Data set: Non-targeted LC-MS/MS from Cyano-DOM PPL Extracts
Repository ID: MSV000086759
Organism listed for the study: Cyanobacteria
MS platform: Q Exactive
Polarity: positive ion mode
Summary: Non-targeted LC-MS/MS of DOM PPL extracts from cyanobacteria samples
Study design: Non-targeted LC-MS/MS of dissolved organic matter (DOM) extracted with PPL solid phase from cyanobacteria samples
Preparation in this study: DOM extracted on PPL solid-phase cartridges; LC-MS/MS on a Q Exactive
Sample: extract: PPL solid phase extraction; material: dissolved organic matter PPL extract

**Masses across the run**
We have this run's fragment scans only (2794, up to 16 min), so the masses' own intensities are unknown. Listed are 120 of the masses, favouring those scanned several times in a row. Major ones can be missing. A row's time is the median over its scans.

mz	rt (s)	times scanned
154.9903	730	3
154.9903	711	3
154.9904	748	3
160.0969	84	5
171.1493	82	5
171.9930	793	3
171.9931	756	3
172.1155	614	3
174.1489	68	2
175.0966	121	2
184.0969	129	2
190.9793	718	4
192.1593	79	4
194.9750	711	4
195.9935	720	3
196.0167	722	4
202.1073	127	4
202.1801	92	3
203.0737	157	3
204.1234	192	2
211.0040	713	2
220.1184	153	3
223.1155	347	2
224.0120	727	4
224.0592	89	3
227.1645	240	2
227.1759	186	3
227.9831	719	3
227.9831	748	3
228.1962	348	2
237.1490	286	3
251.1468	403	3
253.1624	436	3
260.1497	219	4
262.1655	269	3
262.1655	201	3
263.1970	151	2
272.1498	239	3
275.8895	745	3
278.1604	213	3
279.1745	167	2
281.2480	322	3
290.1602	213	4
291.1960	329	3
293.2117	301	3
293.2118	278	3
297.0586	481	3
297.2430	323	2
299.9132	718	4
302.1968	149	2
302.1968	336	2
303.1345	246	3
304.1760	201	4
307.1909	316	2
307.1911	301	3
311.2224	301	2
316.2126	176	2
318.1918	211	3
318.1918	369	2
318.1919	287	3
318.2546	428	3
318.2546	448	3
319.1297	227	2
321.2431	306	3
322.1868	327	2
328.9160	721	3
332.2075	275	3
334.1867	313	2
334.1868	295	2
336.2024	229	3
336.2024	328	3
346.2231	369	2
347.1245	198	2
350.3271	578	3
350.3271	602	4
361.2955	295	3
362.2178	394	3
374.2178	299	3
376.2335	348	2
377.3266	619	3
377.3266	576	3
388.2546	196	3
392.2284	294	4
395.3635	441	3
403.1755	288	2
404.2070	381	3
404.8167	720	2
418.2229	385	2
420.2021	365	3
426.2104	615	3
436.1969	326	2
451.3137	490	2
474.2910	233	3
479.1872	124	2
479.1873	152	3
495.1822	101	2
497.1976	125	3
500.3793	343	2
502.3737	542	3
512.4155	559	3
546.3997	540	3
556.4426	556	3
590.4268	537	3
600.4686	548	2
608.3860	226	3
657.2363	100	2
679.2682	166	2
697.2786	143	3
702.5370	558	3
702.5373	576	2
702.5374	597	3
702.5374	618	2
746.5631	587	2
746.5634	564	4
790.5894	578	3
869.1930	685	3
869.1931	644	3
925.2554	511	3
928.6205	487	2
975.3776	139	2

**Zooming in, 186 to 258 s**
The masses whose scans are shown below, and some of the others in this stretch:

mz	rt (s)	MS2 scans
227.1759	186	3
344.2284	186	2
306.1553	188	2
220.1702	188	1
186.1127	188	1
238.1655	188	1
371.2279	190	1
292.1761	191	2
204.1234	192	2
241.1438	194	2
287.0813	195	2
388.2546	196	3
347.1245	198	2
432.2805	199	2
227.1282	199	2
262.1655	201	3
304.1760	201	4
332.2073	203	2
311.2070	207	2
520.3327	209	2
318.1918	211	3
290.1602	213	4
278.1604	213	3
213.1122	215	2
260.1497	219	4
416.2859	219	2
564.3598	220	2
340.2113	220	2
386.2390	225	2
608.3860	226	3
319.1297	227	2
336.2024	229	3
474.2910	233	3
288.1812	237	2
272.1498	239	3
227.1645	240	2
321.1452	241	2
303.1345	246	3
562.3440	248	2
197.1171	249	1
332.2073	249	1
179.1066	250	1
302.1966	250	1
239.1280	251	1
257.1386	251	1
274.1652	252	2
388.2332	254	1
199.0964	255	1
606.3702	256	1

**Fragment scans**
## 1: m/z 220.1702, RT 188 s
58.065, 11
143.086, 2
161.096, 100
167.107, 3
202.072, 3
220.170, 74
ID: Tentative composition C14H22NO+. (p = 0.73).
Peaks:
- m/z 58.065 C3H8N+ loss of C11H14O
- m/z 161.096 C11H13O+ loss of C3H9N
- m/z 220.170 C14H22NO+ precursor

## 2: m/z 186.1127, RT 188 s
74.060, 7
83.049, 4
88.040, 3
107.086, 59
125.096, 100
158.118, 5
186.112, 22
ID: The ion is C9H16NO3+. (p = 1.00).
Peaks:
- m/z 74.060 C3H8NO+ loss of C6H8O2
- m/z 83.049 C5H7O+ loss of C4H9NO2
- m/z 107.086 C8H11+ loss of CH5NO3
- m/z 125.096 C8H13O+ loss of CH3NO2
- m/z 158.118 C8H16NO2+ loss of CO
- m/z 186.112 C9H16NO3+ precursor

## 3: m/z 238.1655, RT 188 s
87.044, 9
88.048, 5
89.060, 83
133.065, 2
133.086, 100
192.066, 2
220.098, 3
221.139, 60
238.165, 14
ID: The ion is C10H24NO5+. (p = 1.00). Likely class: Organooxygen compounds.
Peaks:
- m/z 87.044 C4H7O2+
- m/z 89.060 C4H9O2+ loss of C6H15NO3
- m/z 133.086 C6H13O3+ loss of C4H11NO2
- m/z 221.139 C10H21O5+ loss of NH3
- m/z 238.165 C10H24NO5+ precursor

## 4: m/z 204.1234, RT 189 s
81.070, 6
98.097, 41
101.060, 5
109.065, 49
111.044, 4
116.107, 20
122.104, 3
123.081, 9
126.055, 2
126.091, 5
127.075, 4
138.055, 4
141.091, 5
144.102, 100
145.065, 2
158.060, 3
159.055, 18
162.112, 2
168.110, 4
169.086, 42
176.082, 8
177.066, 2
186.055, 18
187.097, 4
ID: The ion is C9H18NO4+. (p = 1.00).
Peaks:
- m/z 81.070 C6H9+ loss of C3H9NO4
- m/z 101.060 C5H9O2+ loss of C4H9NO2
- m/z 109.065 C7H9O+
- m/z 123.081 C8H11O+
- m/z 141.091 C8H13O2+ loss of CH5NO2
- m/z 169.086 C9H13O3+ loss of H2O + NH3

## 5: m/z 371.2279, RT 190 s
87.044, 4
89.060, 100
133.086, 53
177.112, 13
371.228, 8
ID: The ion is C16H35O9+. (p = 0.99).
Peaks:
- m/z 89.060 C4H9O2+
- m/z 133.086 C6H13O3+
- m/z 177.112 C8H17O4+ loss of C8H18O5
- m/z 371.228 C16H35O9+ precursor

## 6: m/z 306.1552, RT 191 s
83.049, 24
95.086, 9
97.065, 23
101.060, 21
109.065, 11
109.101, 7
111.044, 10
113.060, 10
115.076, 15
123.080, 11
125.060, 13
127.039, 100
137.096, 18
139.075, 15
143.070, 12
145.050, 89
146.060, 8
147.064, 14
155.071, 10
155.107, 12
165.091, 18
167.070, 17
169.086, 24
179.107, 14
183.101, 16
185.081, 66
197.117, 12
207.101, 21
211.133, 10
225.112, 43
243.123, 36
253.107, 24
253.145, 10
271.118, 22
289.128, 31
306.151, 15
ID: C13H24NO7+; most likely C13H20O7 as [M+NH4]+. No structure assigned. (p = 0.94).
Peaks:
- m/z 83.049 C5H7O+
- m/z 95.086 C7H11+
- m/z 97.065 C6H9O+
- m/z 101.060 C5H9O2+
- m/z 109.065 C7H9O+ loss of C6H15NO6
- m/z 109.101 C8H13+ loss of C5H11NO7
- m/z 111.044 C6H7O2+ loss of C7H17NO5
- m/z 113.060 C6H9O2+ loss of C7H15NO5
- m/z 115.076 C6H11O2+ loss of C7H13NO5
- m/z 123.080 C8H11O+ loss of C5H13NO6
- m/z 125.060 C7H9O2+ loss of C6H15NO5
- m/z 127.039 C6H7O3+ loss of C7H17NO4
- m/z 137.096 C9H13O+ loss of C4H11NO6
- m/z 139.075 C8H11O2+ loss of C5H13NO5
- m/z 143.070 C7H11O3+ loss of C6H13NO4
- m/z 145.050 C6H9O4+ loss of C7H15NO3
- m/z 155.071 C8H11O3+ loss of C5H13NO4
- m/z 155.107 C9H15O2+ loss of C4H9NO5
- m/z 165.091 C10H13O2+
- m/z 167.070 C9H11O3+
- m/z 169.086 C9H13O3+ loss of C4H11NO4
- m/z 179.107 C11H15O2+
- m/z 183.101 C10H15O3+ loss of C3H9NO4
- m/z 185.081 C9H13O4+ loss of C4H11NO3
- m/z 197.117 C11H17O3+ loss of C2H7NO4
- m/z 207.101 C12H15O3+
- m/z 211.133 C12H19O3+ loss of CH5NO4
- m/z 225.112 C12H17O4+
- m/z 243.123 C12H19O5+ loss of CH5NO2
- m/z 253.107 C13H17O5+ loss of 2 H2O + NH3
- m/z 271.118 C13H19O6+ loss of H2O + NH3
- m/z 289.128 C13H21O7+ loss of NH3
- m/z 306.151 C13H24NO7+ precursor

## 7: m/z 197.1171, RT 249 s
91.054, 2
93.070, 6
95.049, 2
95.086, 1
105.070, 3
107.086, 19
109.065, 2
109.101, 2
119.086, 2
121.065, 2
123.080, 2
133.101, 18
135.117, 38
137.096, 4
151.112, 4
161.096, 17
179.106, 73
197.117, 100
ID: Level 2: Loliolide | C11H16O3 | [M+H]+ | CC1(C)CC(O)CC2(C)OC(=O)C=C12.
Peaks:
- m/z 91.054 C7H7+ loss of C4H10O3
- m/z 93.070 C7H9+ loss of C4H8O3
- m/z 95.049 C6H7O+ loss of C5H10O2
- m/z 95.086 C7H11+ loss of C4H6O3
- m/z 105.070 C8H9+ loss of C3H8O3
- m/z 107.086 C8H11+ loss of C3H6O3
- m/z 109.065 C7H9O+ loss of C4H8O2
- m/z 109.101 C8H13+ loss of C3H4O3
- m/z 119.086 C9H11+ loss of C2H6O3
- m/z 121.065 C8H9O+ loss of C3H8O2
- m/z 123.080 C8H11O+ loss of C3H6O2
- m/z 133.101 C10H13+ loss of CH2O2 + H2O
- m/z 135.117 C10H15+ loss of CH2O3
- m/z 137.096 C9H13O+ loss of C2H4O2
- m/z 151.112 C10H15O+ loss of CH2O2
- m/z 161.096 C11H13O+ loss of 2 H2O
- m/z 179.106 C11H15O2+ loss of H2O
- m/z 197.117 C11H17O3+ precursor

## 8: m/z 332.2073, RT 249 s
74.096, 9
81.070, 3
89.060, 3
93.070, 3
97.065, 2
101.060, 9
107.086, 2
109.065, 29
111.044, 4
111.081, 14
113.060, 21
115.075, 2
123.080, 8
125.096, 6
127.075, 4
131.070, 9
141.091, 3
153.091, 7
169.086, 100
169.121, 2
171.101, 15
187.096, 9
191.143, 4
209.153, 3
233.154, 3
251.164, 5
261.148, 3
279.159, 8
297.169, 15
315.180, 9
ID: The ion is C16H30NO6+. (p = 0.98).
Peaks:
- m/z 101.060 C5H9O2+
- m/z 109.065 C7H9O+
- m/z 111.044 C6H7O2+
- m/z 111.081 C7H11O+
- m/z 113.060 C6H9O2+
- m/z 123.080 C8H11O+
- m/z 125.096 C8H13O+
- m/z 131.070 C6H11O3+
- m/z 153.091 C9H13O2+ loss of C7H17NO4
- m/z 169.086 C9H13O3+ loss of C7H17NO3
- m/z 171.101 C9H15O3+ loss of C7H15NO3
- m/z 187.096 C9H15O4+ loss of C7H15NO2
- m/z 251.164 C15H23O3+
- m/z 279.159 C16H23O4+ loss of 2 H2O + NH3
- m/z 297.169 C16H25O5+ loss of H2O + NH3
- m/z 315.180 C16H27O6+ loss of NH3

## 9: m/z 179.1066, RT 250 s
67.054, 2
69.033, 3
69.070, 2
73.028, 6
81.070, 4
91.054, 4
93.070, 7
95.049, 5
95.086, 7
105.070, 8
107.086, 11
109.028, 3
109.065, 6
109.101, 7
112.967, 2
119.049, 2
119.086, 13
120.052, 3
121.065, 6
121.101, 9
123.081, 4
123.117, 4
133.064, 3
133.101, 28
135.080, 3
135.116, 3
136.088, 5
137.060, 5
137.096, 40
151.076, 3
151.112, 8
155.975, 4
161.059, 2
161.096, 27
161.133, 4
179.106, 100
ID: Elutes with scan 7, and together they fit one molecule, C11H16O3, as [M+H]+ there and [M+H-H2O]+ here. The ion is then C11H15O2+.
Peaks:
- m/z 67.054 C5H7+ loss of C6H8O2
- m/z 69.033 C4H5O+ loss of C7H10O
- m/z 69.070 C5H9+ loss of C6H6O2
- m/z 73.028 C3H5O2+ loss of C8H10
- m/z 81.070 C6H9+ loss of C5H6O2
- m/z 91.054 C7H7+ loss of C4H8O2
- m/z 93.070 C7H9+ loss of C4H6O2
- m/z 95.049 C6H7O+ loss of C5H8O
- m/z 95.086 C7H11+ loss of C4H4O2
- m/z 105.070 C8H9+ loss of C3H6O2
- m/z 107.086 C8H11+ loss of C3H4O2
- m/z 109.028 C6H5O2+ loss of C5H10
- m/z 109.065 C7H9O+ loss of C4H6O
- m/z 109.101 C8H13+ loss of C3H2O2
- m/z 119.049 C8H7O+ loss of C3H8O
- m/z 119.086 C9H11+ loss of C2H4O2
- m/z 121.065 C8H9O+ loss of C3H6O
- m/z 121.101 C9H13+ loss of C2H2O2
- m/z 123.081 C8H11O+ loss of C3H4O
- m/z 123.117 C9H15+ loss of C2O2
- m/z 133.064 C9H9O+ loss of C2H6O
- m/z 133.101 C10H13+ loss of CH2O2
- m/z 135.080 C9H11O+ loss of C2H4O
- m/z 135.116 C10H15+ loss of CO2
- m/z 136.088 C9H12O+•
- m/z 137.060 C8H9O2+ loss of C3H6
- m/z 137.096 C9H13O+ loss of C2H2O
- m/z 151.076 C9H11O2+ loss of C2H4
- m/z 151.112 C10H15O+ loss of CO
- m/z 161.096 C11H13O+ loss of H2O
- m/z 179.106 C11H15O2+ precursor

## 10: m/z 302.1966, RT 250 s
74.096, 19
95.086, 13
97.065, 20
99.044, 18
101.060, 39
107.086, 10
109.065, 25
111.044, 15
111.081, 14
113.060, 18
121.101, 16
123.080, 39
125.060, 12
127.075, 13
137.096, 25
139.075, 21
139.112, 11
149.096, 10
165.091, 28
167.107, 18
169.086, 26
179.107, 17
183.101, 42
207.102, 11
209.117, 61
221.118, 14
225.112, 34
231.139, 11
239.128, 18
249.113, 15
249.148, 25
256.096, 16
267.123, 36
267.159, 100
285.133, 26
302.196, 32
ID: C15H28NO5+; most likely C15H24O5 as [M+NH4]+. No structure assigned. (p = 0.99).
Peaks:
- m/z 95.086 C7H11+
- m/z 97.065 C6H9O+
- m/z 99.044 C5H7O2+
- m/z 101.060 C5H9O2+
- m/z 107.086 C8H11+ loss of C7H17NO5
- m/z 109.065 C7H9O+ loss of C8H19NO4
- m/z 111.044 C6H7O2+ loss of C9H21NO3
- m/z 111.081 C7H11O+ loss of C8H17NO4
- m/z 113.060 C6H9O2+ loss of C9H19NO3
- m/z 121.101 C9H13+ loss of C6H15NO5
- m/z 123.080 C8H11O+ loss of C7H17NO4
- m/z 125.060 C7H9O2+ loss of C8H19NO3
- m/z 127.075 C7H11O2+ loss of C8H17NO3
- m/z 137.096 C9H13O+ loss of C6H15NO4
- m/z 139.075 C8H11O2+ loss of C7H17NO3
- m/z 139.112 C9H15O+ loss of C6H13NO4
- m/z 149.096 C10H13O+
- m/z 165.091 C10H13O2+
- m/z 167.107 C10H15O2+ loss of C5H13NO3
- m/z 169.086 C9H13O3+ loss of C6H15NO2
- m/z 183.101 C10H15O3+ loss of C5H13NO2
- m/z 207.102 C12H15O3+
- m/z 209.117 C12H17O3+
- m/z 221.118 C13H17O3+
- m/z 225.112 C12H17O4+
- m/z 231.139 C15H19O2+
- m/z 239.128 C13H19O4+
- m/z 249.148 C15H21O3+ loss of 2 H2O + NH3
- m/z 267.159 C15H23O4+ loss of H2O + NH3
- m/z 302.196 C15H28NO5+ precursor
Candidates for C15H24O5 [M+NH4]+, with the chance of each:
- CC1OC2CC3OC4CCCOC4CC3OC2CC1O, p=0.04
- CC(=O)CC(O)C1(C)CCC2OC(C)(C=O)CCC2O1, p=0.04
- CC1CC(=O)OC2CCC(C)(C3COC(C)(C)O3)OC12, p=0.04
- other, p=0.88

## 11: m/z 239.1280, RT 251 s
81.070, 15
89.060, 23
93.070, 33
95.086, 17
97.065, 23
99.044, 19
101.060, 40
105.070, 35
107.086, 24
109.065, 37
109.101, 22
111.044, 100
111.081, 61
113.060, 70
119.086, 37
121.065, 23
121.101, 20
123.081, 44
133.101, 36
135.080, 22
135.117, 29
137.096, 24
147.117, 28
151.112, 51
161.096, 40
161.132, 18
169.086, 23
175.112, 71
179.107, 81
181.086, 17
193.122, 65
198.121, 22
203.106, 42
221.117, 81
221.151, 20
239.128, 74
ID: The ion is C13H19O4+. (p = 1.00).
Peaks:
- m/z 81.070 C6H9+ loss of C7H10O4
- m/z 89.060 C4H9O2+ loss of C9H10O2
- m/z 93.070 C7H9+ loss of C6H10O4
- m/z 95.086 C7H11+ loss of C6H8O4
- m/z 97.065 C6H9O+ loss of C7H10O3
- m/z 99.044 C5H7O2+ loss of C8H12O2
- m/z 101.060 C5H9O2+ loss of C8H10O2
- m/z 105.070 C8H9+ loss of C5H10O4
- m/z 107.086 C8H11+ loss of C5H8O4
- m/z 109.065 C7H9O+ loss of C6H10O3
- m/z 109.101 C8H13+ loss of C5H6O4
- m/z 111.044 C6H7O2+ loss of C7H12O2
- m/z 111.081 C7H11O+ loss of C6H8O3
- m/z 113.060 C6H9O2+ loss of C7H10O2
- m/z 119.086 C9H11+ loss of C4H8O4
- m/z 121.065 C8H9O+ loss of C5H10O3
- m/z 121.101 C9H13+ loss of C4H6O4
- m/z 123.081 C8H11O+ loss of C5H8O3
- m/z 133.101 C10H13+ loss of C3H6O4
- m/z 135.080 C9H11O+ loss of C4H8O3
- m/z 135.117 C10H15+ loss of C3H4O4
- m/z 137.096 C9H13O+ loss of C4H6O3
- m/z 147.117 C11H15+ loss of C2H4O4
- m/z 151.112 C10H15O+ loss of C3H4O3
- m/z 161.096 C11H13O+ loss of C2H6O3
- m/z 161.132 C12H17+ loss of CH2O4
- m/z 169.086 C9H13O3+ loss of C4H6O
- m/z 175.112 C12H15O+ loss of CH2O2 + H2O
- m/z 179.107 C11H15O2+ loss of C2H4O2
- m/z 181.086 C10H13O3+ loss of C3H6O
- m/z 193.122 C12H17O2+ loss of CH2O2
- m/z 203.106 C13H15O2+ loss of 2 H2O
- m/z 221.117 C13H17O3+ loss of H2O
- m/z 239.128 C13H19O4+ precursor

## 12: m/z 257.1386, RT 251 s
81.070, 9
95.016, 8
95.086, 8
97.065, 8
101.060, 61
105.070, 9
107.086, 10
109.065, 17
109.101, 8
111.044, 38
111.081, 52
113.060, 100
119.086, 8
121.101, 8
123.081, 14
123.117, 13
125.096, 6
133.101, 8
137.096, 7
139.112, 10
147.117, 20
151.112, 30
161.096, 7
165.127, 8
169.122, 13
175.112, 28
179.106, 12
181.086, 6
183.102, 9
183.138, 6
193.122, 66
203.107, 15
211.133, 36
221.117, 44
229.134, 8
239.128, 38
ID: The ion is C13H21O5+. (p = 0.99).
Peaks:
- m/z 81.070 C6H9+ loss of C7H12O5
- m/z 95.086 C7H11+ loss of C6H10O5
- m/z 97.065 C6H9O+ loss of C7H12O4
- m/z 101.060 C5H9O2+ loss of C8H12O3
- m/z 105.070 C8H9+ loss of C5H12O5
- m/z 107.086 C8H11+ loss of C5H10O5
- m/z 109.065 C7H9O+ loss of C6H12O4
- m/z 109.101 C8H13+ loss of C5H8O5
- m/z 111.044 C6H7O2+ loss of C7H14O3
- m/z 111.081 C7H11O+ loss of C6H10O4
- m/z 113.060 C6H9O2+ loss of C7H12O3
- m/z 119.086 C9H11+ loss of C4H10O5
- m/z 121.101 C9H13+ loss of C4H8O5
- m/z 123.081 C8H11O+ loss of C5H10O4
- m/z 123.117 C9H15+ loss of C4H6O5
- m/z 125.096 C8H13O+ loss of C5H8O4
- m/z 133.101 C10H13+ loss of C3H8O5
- m/z 137.096 C9H13O+ loss of C4H8O4
- m/z 139.112 C9H15O+ loss of C4H6O4
- m/z 147.117 C11H15+ loss of C2H6O5
- m/z 151.112 C10H15O+ loss of C3H6O4
- m/z 161.096 C11H13O+
- m/z 165.127 C11H17O+ loss of C2H4O4
- m/z 169.122 C10H17O2+ loss of C3H4O3
- m/z 175.112 C12H15O+
- m/z 179.106 C11H15O2+ loss of C2H6O3
- m/z 181.086 C10H13O3+ loss of C3H8O2
- m/z 183.102 C10H15O3+ loss of C3H6O2
- m/z 183.138 C11H19O2+ loss of C2H2O3
- m/z 193.122 C12H17O2+ loss of CH2O2 + H2O
- m/z 203.107 C13H15O2+ loss of 3 H2O
- m/z 211.133 C12H19O3+ loss of CH2O2
- m/z 221.117 C13H17O3+ loss of 2 H2O
- m/z 239.128 C13H19O4+ loss of H2O

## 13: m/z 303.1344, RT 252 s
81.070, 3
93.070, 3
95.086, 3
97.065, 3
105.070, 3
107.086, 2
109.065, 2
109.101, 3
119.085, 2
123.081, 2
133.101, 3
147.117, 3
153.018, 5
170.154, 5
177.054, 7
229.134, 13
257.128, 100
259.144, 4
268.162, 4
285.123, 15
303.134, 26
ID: C16H19N2O4+; most likely C16H18N2O4 as [M+H]+. No structure assigned. (p = 0.89).
Peaks:
- m/z 153.018 C7H5O4+ loss of C9H14N2
- m/z 177.054 C10H9O3+ loss of C6H10N2O
- m/z 229.134 C14H17N2O+ loss of C2H2O3
- m/z 257.128 C15H17N2O2+ loss of CH2O2
- m/z 285.123 C16H17N2O3+ loss of H2O
- m/z 303.134 C16H19N2O4+ precursor
Candidates for C16H18N2O4 [M+H]+, with the chance of each:
- C=CC1=C(C)C(=CC2=C(C)C(CCC(=O)O)C(=O)N2)NC1=O, p=0.10
- CCC1=C(C)C(=O)NC1=CC1=NC(=O)C(CCC(=O)O)=C1C (in silico), p=0.07
- other, p=0.83

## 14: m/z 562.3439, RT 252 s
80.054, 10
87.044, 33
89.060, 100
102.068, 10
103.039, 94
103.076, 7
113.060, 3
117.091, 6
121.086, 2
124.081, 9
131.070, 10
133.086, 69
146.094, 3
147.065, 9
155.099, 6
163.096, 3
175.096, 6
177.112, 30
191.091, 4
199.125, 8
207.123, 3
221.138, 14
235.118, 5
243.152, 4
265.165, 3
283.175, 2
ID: C24H52NO13+; most likely C24H48O13 as [M+NH4]+. No structure assigned. (p = 0.98). Likely class: Carboxylic acids and derivatives.
Peaks:
- m/z 87.044 C4H7O2+
- m/z 89.060 C4H9O2+
- m/z 103.039 C4H7O3+
- m/z 103.076 C5H11O2+
- m/z 117.091 C6H13O2+
- m/z 131.070 C6H11O3+
- m/z 133.086 C6H13O3+
- m/z 147.065 C6H11O4+
- m/z 175.096 C8H15O4+
- m/z 177.112 C8H17O4+
- m/z 191.091 C8H15O5+
- m/z 221.138 C10H21O5+
- m/z 235.118 C10H19O6+
Candidates for C24H48O13 [M+NH4]+, with the chance of each:
- CCOC(=O)COCCOCCOCCOCCOCCOCCOCCOCCOCCOCCO (in silico), p=0.19
- COC(=O)CCOCCOCCOCCOCCOCCOCCOCCOCCOCCOCCO, p=0.03
- other, p=0.78

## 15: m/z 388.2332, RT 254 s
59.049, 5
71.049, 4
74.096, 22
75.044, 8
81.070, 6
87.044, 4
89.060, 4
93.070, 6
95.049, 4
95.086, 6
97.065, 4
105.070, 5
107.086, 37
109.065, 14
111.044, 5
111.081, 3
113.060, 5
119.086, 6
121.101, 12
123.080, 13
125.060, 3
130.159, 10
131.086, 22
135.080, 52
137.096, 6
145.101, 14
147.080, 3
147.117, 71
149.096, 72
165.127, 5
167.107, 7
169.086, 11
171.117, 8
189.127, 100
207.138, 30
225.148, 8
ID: The ion is C19H34NO7+. (p = 1.00).
Peaks:
- m/z 59.049 C3H7O+
- m/z 71.049 C4H7O+
- m/z 75.044 C3H7O2+
- m/z 81.070 C6H9+
- m/z 87.044 C4H7O2+
- m/z 89.060 C4H9O2+
- m/z 93.070 C7H9+
- m/z 95.086 C7H11+
- m/z 97.065 C6H9O+
- m/z 105.070 C8H9+
- m/z 107.086 C8H11+
- m/z 109.065 C7H9O+
- m/z 111.044 C6H7O2+
- m/z 113.060 C6H9O2+
- m/z 119.086 C9H11+
- m/z 121.101 C9H13+
- m/z 123.080 C8H11O+
- m/z 131.086 C10H11+
- m/z 135.080 C9H11O+
- m/z 137.096 C9H13O+
- m/z 145.101 C11H13+
- m/z 147.117 C11H15+
- m/z 149.096 C10H13O+
- m/z 165.127 C11H17O+
- m/z 167.107 C10H15O2+
- m/z 169.086 C9H13O3+
- m/z 171.117 C13H15+
- m/z 189.127 C13H17O+
- m/z 207.138 C13H19O2+ loss of C6H15NO5
- m/z 225.148 C13H21O3+ loss of C6H13NO4

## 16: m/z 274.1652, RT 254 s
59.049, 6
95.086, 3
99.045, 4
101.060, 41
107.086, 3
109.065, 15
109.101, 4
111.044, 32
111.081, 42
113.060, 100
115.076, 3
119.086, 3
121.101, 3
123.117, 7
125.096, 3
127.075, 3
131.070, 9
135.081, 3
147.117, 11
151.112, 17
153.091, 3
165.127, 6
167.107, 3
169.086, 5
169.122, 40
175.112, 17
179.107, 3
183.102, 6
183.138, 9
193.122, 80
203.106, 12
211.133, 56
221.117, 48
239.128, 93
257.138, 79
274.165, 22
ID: C13H24NO5+; most likely C13H20O5 as [M+NH4]+. No structure assigned. (p = 0.99).
Peaks:
- m/z 59.049 C3H7O+
- m/z 101.060 C5H9O2+ loss of C8H15NO3
- m/z 109.065 C7H9O+ loss of C6H15NO4
- m/z 111.044 C6H7O2+ loss of C7H17NO3
- m/z 111.081 C7H11O+ loss of C6H13NO4
- m/z 113.060 C6H9O2+ loss of C7H15NO3
- m/z 123.117 C9H15+ loss of C4H9NO5
- m/z 131.070 C6H11O3+ loss of C7H13NO2
- m/z 147.117 C11H15+
- m/z 151.112 C10H15O+ loss of C3H9NO4
- m/z 165.127 C11H17O+ loss of C2H7NO4
- m/z 169.086 C9H13O3+ loss of C4H11NO2
- m/z 169.122 C10H17O2+ loss of C3H7NO3
- m/z 175.112 C12H15O+
- m/z 183.102 C10H15O3+ loss of C3H9NO2
- m/z 183.138 C11H19O2+ loss of C2H5NO3
- m/z 193.122 C12H17O2+
- m/z 203.106 C13H15O2+
- m/z 211.133 C12H19O3+ loss of CH5NO2
- m/z 221.117 C13H17O3+ loss of 2 H2O + NH3
- m/z 239.128 C13H19O4+ loss of H2O + NH3
- m/z 257.138 C13H21O5+ loss of NH3
- m/z 274.165 C13H24NO5+ precursor
Candidates for C13H20O5 [M+NH4]+, with the chance of each:
- CC1CC(C)(C2OC(=O)C(C)C(O)C2C)OC1=O, p=0.37
- CC(=O)C1(C)CC2(O)CC(C)(C(C)=O)OC2(C)O1, p=0.08
- other, p=0.55

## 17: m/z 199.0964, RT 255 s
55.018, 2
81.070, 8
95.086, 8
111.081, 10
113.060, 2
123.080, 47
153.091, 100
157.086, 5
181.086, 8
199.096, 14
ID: The ion is C10H15O4+. (p = 0.97).
Peaks:
- m/z 81.070 C6H9+ loss of C4H6O4
- m/z 95.086 C7H11+ loss of C3H4O4
- m/z 111.081 C7H11O+ loss of C3H4O3
- m/z 123.080 C8H11O+ loss of C2H4O3
- m/z 153.091 C9H13O2+ loss of CH2O2
- m/z 157.086 C8H13O3+ loss of C2H2O
- m/z 181.086 C10H13O3+ loss of H2O
- m/z 199.096 C10H15O4+ precursor

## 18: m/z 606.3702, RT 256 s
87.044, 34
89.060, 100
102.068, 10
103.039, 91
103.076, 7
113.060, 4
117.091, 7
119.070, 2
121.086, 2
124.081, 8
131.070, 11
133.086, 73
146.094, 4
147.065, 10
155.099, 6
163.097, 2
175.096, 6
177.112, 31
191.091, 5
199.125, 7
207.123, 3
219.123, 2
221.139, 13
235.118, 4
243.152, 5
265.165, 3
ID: C26H56NO14+; most likely C26H52O14 as [M+NH4]+. No structure assigned. (p = 0.98).
Peaks:
- m/z 87.044 C4H7O2+
- m/z 89.060 C4H9O2+
- m/z 103.039 C4H7O3+
- m/z 103.076 C5H11O2+
- m/z 117.091 C6H13O2+
- m/z 131.070 C6H11O3+
- m/z 133.086 C6H13O3+
- m/z 147.065 C6H11O4+
- m/z 175.096 C8H15O4+
- m/z 177.112 C8H17O4+
- m/z 191.091 C8H15O5+
- m/z 221.139 C10H21O5+
- m/z 235.118 C10H19O6+
Candidates for C26H52O14 [M+NH4]+, with the chance of each:
- CCOC(=O)COCCOCCOCCOCCOCCOCCOCCOCCOCCOCCOCCO (in silico), p=0.11
- COC(=O)CCOCCOCCOCCOCCOCCOCCOCCOCCOCCOCCOCCO, p=0.06
- other, p=0.83

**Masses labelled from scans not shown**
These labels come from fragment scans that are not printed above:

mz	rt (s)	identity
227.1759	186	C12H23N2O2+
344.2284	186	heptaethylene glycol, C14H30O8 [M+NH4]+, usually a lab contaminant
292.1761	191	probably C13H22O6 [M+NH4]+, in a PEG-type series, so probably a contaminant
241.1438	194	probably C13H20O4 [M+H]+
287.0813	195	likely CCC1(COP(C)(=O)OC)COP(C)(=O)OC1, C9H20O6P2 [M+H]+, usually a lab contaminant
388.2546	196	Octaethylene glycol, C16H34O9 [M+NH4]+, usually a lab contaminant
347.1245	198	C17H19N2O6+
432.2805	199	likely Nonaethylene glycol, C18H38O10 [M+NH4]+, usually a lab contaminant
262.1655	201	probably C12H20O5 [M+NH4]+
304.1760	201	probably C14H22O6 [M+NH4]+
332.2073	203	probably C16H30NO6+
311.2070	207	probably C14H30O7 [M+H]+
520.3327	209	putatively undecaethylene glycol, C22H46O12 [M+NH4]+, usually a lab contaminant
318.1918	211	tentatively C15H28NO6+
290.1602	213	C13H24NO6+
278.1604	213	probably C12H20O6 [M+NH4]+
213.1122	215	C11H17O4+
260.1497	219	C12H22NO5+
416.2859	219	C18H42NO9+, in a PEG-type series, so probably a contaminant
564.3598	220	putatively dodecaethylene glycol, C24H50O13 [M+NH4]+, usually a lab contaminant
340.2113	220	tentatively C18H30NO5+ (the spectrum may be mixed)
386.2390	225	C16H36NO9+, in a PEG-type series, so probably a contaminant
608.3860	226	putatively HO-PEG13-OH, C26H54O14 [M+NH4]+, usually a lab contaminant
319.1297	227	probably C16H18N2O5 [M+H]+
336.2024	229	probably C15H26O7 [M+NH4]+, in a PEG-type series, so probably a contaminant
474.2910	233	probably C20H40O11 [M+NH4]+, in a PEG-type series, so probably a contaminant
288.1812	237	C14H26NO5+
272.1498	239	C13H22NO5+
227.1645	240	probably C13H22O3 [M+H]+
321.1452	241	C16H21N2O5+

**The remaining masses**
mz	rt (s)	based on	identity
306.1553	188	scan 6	probably C13H20O7 [M+NH4]+
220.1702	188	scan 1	tentatively C14H22NO+
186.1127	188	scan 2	C9H16NO3+
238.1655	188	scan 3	C10H24NO5+
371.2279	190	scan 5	C16H35O9+, in a PEG-type series, so probably a contaminant
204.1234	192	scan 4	C9H18NO4+, in a PEG-type series, so probably a contaminant
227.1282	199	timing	probably [M+H-H2O]+ of the molecule that gives 262.1655 (C12H20O5)
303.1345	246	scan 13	probably C16H18N2O4 [M+H]+
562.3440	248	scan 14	probably C24H48O13 [M+NH4]+, in a PEG-type series, so probably a contaminant
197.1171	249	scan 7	putatively Loliolide, C11H16O3 [M+H]+
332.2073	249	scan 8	C16H30NO6+
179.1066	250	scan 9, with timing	probably [M+H-H2O]+ of the molecule that gives 197.1171 (putatively Loliolide)
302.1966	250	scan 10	probably C15H24O5 [M+NH4]+
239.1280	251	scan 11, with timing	probably [M+H-H2O]+ of the molecule that gives 274.1652 (C13H20O5)
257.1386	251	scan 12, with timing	probably [M+H]+ of the molecule that gives 274.1652 (C13H20O5)
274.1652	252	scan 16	probably C13H20O5 [M+NH4]+
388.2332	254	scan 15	C19H34NO7+
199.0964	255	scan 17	C10H15O4+
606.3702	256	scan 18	probably C26H52O14 [M+NH4]+, in a PEG-type series, so probably a contaminant

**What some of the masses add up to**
- At 201 s, 2 masses probably come from one molecule, C12H20O5: 262.1655 [M+NH4]+ and 227.1282 [M+H-H2O]+.
- At 249 s, 2 masses probably come from one molecule, putatively Loliolide (C11H16O3): 197.1171 [M+H]+ and 179.1066 [M+H-H2O]+.
- At 252 s, 3 masses probably come from one molecule, C13H20O5: 274.1652 [M+NH4]+, 257.1386 [M+H]+ and 239.1280 [M+H-H2O]+.